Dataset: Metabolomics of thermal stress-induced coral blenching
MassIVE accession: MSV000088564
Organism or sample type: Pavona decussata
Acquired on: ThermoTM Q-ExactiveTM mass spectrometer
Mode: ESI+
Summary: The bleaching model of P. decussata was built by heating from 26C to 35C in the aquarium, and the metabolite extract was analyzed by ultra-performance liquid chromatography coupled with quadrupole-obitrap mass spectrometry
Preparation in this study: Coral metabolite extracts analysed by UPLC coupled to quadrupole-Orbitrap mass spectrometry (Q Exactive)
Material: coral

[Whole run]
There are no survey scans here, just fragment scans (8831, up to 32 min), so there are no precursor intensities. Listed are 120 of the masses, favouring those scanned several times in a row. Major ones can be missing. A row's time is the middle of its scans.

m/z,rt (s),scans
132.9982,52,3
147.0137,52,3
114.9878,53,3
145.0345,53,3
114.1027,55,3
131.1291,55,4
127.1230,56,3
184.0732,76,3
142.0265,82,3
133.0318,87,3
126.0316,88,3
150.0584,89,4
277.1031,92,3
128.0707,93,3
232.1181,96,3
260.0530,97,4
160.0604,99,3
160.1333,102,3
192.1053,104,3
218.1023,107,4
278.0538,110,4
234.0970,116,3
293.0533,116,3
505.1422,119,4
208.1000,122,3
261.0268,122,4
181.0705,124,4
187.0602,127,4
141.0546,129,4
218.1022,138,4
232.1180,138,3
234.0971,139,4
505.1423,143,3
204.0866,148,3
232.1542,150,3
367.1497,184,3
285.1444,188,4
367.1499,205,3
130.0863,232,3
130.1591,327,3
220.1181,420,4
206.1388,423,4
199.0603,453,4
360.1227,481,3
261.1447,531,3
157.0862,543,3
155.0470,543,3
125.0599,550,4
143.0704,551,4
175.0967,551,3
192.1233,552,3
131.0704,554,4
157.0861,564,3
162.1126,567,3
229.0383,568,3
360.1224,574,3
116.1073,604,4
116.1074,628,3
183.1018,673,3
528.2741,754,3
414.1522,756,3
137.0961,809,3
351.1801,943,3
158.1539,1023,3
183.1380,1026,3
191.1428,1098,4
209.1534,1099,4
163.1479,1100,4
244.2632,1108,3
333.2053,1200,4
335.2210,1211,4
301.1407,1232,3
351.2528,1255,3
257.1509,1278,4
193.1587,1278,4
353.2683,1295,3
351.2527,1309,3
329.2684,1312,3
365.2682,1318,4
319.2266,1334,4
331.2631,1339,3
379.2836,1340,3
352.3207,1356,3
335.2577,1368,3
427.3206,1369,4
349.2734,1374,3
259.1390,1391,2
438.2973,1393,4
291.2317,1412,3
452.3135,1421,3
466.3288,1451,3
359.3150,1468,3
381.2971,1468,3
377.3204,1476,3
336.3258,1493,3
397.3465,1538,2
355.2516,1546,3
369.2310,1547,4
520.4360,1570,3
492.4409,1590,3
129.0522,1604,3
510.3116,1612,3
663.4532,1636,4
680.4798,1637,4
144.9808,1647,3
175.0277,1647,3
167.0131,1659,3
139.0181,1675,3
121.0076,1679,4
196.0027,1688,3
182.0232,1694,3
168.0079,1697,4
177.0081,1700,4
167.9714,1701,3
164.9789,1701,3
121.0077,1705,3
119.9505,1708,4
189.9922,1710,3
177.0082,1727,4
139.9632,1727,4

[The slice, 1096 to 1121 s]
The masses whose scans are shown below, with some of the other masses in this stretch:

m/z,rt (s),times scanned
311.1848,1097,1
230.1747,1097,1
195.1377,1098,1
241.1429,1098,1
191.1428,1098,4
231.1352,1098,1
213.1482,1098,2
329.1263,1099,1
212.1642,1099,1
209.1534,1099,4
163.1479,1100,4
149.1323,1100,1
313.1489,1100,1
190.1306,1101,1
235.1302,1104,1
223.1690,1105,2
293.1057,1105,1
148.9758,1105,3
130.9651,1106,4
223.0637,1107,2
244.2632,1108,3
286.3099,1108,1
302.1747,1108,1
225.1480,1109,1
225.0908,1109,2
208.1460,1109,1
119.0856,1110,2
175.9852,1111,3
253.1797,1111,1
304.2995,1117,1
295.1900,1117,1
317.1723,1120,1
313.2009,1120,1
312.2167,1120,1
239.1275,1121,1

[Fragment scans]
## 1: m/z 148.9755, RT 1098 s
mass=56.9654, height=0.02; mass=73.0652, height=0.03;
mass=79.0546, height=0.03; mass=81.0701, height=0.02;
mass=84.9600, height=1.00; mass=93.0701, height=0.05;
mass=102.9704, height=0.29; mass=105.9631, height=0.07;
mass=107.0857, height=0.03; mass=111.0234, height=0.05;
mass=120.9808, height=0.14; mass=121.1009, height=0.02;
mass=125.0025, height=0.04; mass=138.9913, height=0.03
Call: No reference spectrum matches. Formula: undetermined. Losses from the precursor: CO to 120.9808, CH2O2 to 102.9704, CH2O2 + H2O to 84.9600.

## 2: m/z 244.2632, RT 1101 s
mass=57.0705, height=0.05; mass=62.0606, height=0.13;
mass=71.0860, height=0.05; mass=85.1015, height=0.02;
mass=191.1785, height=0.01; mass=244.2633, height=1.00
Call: C15H34NO+; most likely C15H33NO as [M+H]+. No structure assigned.
Assigned peaks: 57.0705 = C4H9+ loss of C11H25NO; 62.0606 = C2H8NO+ loss of C13H26; 71.0860 = C5H11+ loss of C10H23NO; 85.1015 = C6H13+ loss of C9H21NO; 244.2633 = C15H34NO+ precursor
Ranked candidates for C15H33NO [M+H]+: 2-(tridecan-2-ylamino)ethanol, CCCCCCCCCCCC(C)NCCO 0.16; none of these 0.84

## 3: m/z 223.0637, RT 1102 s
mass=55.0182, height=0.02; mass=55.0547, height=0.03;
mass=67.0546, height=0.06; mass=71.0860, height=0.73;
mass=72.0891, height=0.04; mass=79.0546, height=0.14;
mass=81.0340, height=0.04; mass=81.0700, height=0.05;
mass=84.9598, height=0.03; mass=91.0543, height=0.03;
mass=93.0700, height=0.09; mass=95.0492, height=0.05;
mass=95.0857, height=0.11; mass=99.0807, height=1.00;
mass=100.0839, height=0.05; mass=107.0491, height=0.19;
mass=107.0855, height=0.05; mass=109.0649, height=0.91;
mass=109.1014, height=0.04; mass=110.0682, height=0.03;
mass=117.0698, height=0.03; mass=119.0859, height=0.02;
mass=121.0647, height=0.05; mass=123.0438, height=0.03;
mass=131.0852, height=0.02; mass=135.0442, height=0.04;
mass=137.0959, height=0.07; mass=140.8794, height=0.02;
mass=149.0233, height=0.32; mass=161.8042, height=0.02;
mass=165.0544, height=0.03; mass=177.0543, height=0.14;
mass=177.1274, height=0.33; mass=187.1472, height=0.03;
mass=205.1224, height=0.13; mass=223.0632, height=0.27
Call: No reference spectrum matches. Formula: undetermined. Small ions: 109.0649 C7H9O+, 107.0491 C7H7O+, 99.0807 C6H11O+, 95.0857 C7H11+, 95.0492 C6H7O+, 93.0700 C7H9+, 81.0700 C6H9+, 79.0546 C6H7+, 71.0860 C5H11+, 67.0546 C5H7+.

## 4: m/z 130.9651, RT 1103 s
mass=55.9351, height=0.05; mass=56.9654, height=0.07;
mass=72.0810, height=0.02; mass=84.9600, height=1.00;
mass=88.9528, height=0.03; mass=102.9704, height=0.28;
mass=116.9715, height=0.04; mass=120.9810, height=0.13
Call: Likely inorganic or metal-containing ion.

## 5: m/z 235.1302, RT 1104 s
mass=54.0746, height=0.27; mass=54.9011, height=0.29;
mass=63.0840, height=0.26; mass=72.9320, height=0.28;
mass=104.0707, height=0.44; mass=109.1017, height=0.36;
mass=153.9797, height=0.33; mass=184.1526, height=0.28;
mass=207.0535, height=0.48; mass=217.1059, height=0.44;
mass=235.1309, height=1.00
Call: Composition C12H20NaO3+; not identified further. This ion alone may not settle the call.

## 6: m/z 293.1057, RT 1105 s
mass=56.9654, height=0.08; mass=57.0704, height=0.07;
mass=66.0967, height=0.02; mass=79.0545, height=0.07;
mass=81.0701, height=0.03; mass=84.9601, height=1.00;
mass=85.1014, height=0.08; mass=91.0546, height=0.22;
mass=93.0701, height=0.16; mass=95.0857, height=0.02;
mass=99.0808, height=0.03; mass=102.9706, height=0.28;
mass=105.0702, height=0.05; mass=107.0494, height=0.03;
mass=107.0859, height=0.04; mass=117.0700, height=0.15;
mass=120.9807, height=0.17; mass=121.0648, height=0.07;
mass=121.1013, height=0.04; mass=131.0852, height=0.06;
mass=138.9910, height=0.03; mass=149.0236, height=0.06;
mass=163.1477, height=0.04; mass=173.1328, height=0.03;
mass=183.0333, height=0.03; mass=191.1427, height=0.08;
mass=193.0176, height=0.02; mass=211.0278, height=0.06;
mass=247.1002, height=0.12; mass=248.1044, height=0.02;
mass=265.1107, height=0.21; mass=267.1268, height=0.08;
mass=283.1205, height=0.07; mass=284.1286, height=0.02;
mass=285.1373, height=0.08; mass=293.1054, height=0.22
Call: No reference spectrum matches. Formula: undetermined. Losses from the precursor: CO to 265.1107, CH2O2 to 247.1002. Small ions: 131.0852 C10H11+, 121.0648 C8H9O+, 117.0700 C9H9+, 93.0701 C7H9+, 91.0546 C7H7+, 85.1014 C6H13+, 79.0545 C6H7+, 57.0704 C4H9+. Often a marker: 91.0546 (benzyl or tropylium); isomers are possible.

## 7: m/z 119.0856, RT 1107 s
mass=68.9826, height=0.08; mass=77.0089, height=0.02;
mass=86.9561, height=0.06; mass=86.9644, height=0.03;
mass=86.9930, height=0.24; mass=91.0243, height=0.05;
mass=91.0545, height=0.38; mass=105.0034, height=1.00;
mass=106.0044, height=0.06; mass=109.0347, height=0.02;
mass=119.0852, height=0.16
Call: Best ion formula, uncertain: C9H11+. May be an in-source fragment. Much of the strong signal is not assigned to this ion.

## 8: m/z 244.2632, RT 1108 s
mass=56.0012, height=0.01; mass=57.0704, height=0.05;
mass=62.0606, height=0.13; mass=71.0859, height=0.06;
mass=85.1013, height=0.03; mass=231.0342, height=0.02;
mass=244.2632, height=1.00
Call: C15H34NO+; most likely C15H33NO as [M+H]+. No structure assigned.
Assigned peaks: 57.0704 = C4H9+ loss of C11H25NO; 62.0606 = C2H8NO+ loss of C13H26; 71.0859 = C5H11+ loss of C10H23NO; 85.1013 = C6H13+ loss of C9H21NO; 244.2632 = C15H34NO+ precursor
Ranked candidates for C15H33NO [M+H]+: 2-(tridecan-2-ylamino)ethanol, CCCCCCCCCCCC(C)NCCO 0.16; none of these 0.84

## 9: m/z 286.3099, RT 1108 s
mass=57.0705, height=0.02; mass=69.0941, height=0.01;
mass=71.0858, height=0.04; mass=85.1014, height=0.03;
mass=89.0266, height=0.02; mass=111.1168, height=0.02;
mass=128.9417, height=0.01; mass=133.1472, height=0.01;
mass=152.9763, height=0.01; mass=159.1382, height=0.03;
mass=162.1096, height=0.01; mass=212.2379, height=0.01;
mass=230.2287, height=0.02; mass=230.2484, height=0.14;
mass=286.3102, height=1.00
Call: C18H40NO+; most likely C18H39NO as [M+H]+. No structure assigned.
Assigned peaks: 57.0705 = C4H9+; 71.0858 = C5H11+; 85.1014 = C6H13+; 111.1168 = C8H15+; 212.2379 = C14H30N+ loss of C4H10O; 230.2484 = C14H32NO+ loss of C4H8; 286.3102 = C18H40NO+ precursor

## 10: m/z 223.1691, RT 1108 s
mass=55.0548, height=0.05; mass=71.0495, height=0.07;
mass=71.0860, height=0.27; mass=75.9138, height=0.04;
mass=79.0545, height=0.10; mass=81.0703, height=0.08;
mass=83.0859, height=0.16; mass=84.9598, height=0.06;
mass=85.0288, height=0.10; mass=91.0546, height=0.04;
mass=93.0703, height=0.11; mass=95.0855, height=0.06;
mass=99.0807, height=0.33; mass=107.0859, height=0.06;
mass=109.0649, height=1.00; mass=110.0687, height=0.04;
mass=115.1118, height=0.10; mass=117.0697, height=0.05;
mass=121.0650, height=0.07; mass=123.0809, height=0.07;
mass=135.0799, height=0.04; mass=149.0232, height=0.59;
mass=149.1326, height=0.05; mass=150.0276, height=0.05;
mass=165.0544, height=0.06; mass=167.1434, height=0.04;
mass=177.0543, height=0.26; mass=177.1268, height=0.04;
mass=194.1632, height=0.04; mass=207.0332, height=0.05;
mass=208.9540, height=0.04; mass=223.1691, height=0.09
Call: Composition C14H23O2+; not identified further.
Assigned peaks: 55.0548 = C4H7+ loss of C10H16O2; 71.0495 = C4H7O+ loss of C10H16O; 71.0860 = C5H11+ loss of C9H12O2; 79.0545 = C6H7+ loss of C8H16O2; 81.0703 = C6H9+ loss of C8H14O2; 83.0859 = C6H11+ loss of C8H12O2; 85.0288 = C4H5O2+ loss of C10H18; 93.0703 = C7H9+ loss of C7H14O2; 95.0855 = C7H11+ loss of C7H12O2; 99.0807 = C6H11O+ loss of C8H12O; 107.0859 = C8H11+ loss of C6H12O2; 109.0649 = C7H9O+ loss of C7H14O; 115.1118 = C7H15O+ loss of C7H8O; 117.0697 = C9H9+; 121.0650 = C8H9O+ loss of C6H14O; 123.0809 = C8H11O+ loss of C6H12O; 135.0799 = C9H11O+ loss of C5H12O; 149.1326 = C11H17+ loss of C3H6O2; 167.1434 = C11H19O+ loss of C3H4O; 177.1268 = C12H17O+ loss of C2H6O; 223.1691 = C14H23O2+ precursor

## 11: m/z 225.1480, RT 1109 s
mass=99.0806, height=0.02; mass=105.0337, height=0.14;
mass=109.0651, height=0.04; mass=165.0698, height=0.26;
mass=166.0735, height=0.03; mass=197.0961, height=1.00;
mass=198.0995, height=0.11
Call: Best ion formula, uncertain: C13H21O3+. This ion alone may not settle the call. Much of the strong signal is not assigned to this ion.

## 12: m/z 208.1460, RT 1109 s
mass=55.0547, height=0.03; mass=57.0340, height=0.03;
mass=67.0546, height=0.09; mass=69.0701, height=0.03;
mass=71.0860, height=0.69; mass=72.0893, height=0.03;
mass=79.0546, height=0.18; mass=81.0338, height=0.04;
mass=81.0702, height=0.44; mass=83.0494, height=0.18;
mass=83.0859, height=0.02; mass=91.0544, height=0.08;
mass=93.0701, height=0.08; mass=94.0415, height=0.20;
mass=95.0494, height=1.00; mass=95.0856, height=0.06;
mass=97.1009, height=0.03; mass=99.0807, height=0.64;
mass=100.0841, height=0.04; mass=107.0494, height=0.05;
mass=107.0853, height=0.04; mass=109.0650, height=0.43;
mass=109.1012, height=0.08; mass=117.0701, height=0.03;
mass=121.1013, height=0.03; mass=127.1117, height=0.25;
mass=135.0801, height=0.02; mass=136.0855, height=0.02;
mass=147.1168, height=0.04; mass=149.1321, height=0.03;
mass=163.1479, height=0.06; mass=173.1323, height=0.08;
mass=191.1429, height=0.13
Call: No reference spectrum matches. Formula: undetermined. Small ions: 163.1479 C12H19+, 127.1117 C8H15O+, 109.1012 C8H13+, 109.0650 C7H9O+, 99.0807 C6H11O+, 95.0856 C7H11+, 95.0494 C6H7O+, 93.0701 C7H9+, 91.0544 C7H7+, 83.0494 C5H7O+, 81.0702 C6H9+, 79.0546 C6H7+, 71.0860 C5H11+, 67.0546 C5H7+.

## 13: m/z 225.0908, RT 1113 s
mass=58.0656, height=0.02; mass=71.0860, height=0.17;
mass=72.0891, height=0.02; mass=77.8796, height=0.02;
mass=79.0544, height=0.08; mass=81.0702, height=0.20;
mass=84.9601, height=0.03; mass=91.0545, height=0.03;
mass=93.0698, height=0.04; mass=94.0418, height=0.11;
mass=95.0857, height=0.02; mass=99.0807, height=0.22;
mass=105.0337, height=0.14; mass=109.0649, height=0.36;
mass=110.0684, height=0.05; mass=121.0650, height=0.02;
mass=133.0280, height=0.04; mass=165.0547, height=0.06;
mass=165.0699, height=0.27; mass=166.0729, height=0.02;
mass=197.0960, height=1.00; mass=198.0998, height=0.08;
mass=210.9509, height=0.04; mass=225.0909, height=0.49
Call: Composition C15H13O2+; not identified further.
Assigned peaks: 79.0544 = C6H7+ loss of C9H6O2; 94.0418 = C6H6O+•; 105.0337 = C7H5O+ loss of C8H8O; 109.0649 = C7H9O+ loss of C8H4O; 133.0280 = C8H5O2+ loss of C7H8; 165.0699 = C13H9+ loss of C2H4O2; 197.0960 = C14H13O+ loss of CO; 225.0909 = C15H13O2+ precursor

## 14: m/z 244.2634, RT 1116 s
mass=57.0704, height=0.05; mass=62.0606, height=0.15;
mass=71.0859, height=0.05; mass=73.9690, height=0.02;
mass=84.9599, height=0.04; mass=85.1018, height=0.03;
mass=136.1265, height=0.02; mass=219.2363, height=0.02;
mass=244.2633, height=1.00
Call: C15H34NO+; most likely C15H33NO as [M+H]+. No structure assigned.
Assigned peaks: 57.0704 = C4H9+ loss of C11H25NO; 62.0606 = C2H8NO+ loss of C13H26; 71.0859 = C5H11+ loss of C10H23NO; 85.1018 = C6H13+ loss of C9H21NO; 244.2633 = C15H34NO+ precursor
Ranked candidates for C15H33NO [M+H]+: 2-(tridecan-2-ylamino)ethanol, CCCCCCCCCCCC(C)NCCO 0.15; none of these 0.85

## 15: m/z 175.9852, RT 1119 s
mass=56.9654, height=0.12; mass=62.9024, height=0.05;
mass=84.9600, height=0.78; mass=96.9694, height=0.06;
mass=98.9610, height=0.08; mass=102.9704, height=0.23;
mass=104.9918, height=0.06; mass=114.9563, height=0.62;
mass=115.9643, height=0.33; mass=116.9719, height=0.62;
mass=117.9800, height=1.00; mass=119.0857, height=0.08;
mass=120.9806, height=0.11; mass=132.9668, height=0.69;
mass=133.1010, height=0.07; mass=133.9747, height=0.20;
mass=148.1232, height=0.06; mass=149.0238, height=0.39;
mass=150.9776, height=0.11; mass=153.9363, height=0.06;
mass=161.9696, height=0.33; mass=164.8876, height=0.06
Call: Likely inorganic or metal-containing ion.

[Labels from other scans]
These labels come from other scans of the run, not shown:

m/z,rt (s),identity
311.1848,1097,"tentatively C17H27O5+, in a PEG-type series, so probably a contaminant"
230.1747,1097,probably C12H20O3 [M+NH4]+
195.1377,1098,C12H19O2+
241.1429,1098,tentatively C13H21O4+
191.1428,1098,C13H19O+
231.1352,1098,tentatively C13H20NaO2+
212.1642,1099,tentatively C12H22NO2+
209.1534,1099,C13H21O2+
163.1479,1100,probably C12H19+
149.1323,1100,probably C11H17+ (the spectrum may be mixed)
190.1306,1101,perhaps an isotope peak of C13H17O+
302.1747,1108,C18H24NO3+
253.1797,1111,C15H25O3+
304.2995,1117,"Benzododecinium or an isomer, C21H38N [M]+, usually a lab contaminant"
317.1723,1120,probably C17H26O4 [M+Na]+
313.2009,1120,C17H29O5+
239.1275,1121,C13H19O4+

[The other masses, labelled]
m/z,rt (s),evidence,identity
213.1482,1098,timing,probably [M+H]+ of the molecule that gives 230.1747 (C12H20O3)
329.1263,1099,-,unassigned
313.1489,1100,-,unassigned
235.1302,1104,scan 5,probably C12H20NaO3+
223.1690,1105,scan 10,C14H23O2+
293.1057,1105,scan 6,unassigned
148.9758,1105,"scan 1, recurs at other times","unassigned (perhaps background, or a peak's tail)"
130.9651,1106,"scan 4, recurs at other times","probably an inorganic or metal-containing ion (perhaps background, or a peak's tail)"
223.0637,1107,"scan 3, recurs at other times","unassigned (perhaps background, or a peak's tail)"
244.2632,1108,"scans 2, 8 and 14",probably C15H33NO [M+H]+
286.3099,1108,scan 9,probably C18H39NO [M+H]+
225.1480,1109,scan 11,tentatively C13H21O3+ (the spectrum may be mixed)
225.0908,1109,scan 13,C15H13O2+
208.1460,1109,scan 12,unassigned
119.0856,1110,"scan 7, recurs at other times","tentatively C9H11+ (the spectrum may be mixed) (perhaps background, or a peak's tail)"
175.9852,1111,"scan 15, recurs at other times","probably an inorganic or metal-containing ion (perhaps background, or a peak's tail)"
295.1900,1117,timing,probably [M+H]+ of the molecule that gives 317.1723 (C17H26O4)
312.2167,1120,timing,probably [M+NH4]+ of the molecule that gives 317.1723 (C17H26O4)

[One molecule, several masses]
- At 1097 s, 2 masses probably come from one molecule, C12H20O3: 230.1747 [M+NH4]+ and 213.1482 [M+H]+.
- At 1120 s, 3 masses probably come from one molecule, C17H26O4: 317.1723 [M+Na]+, 295.1900 [M+H]+ and 312.2167 [M+NH4]+.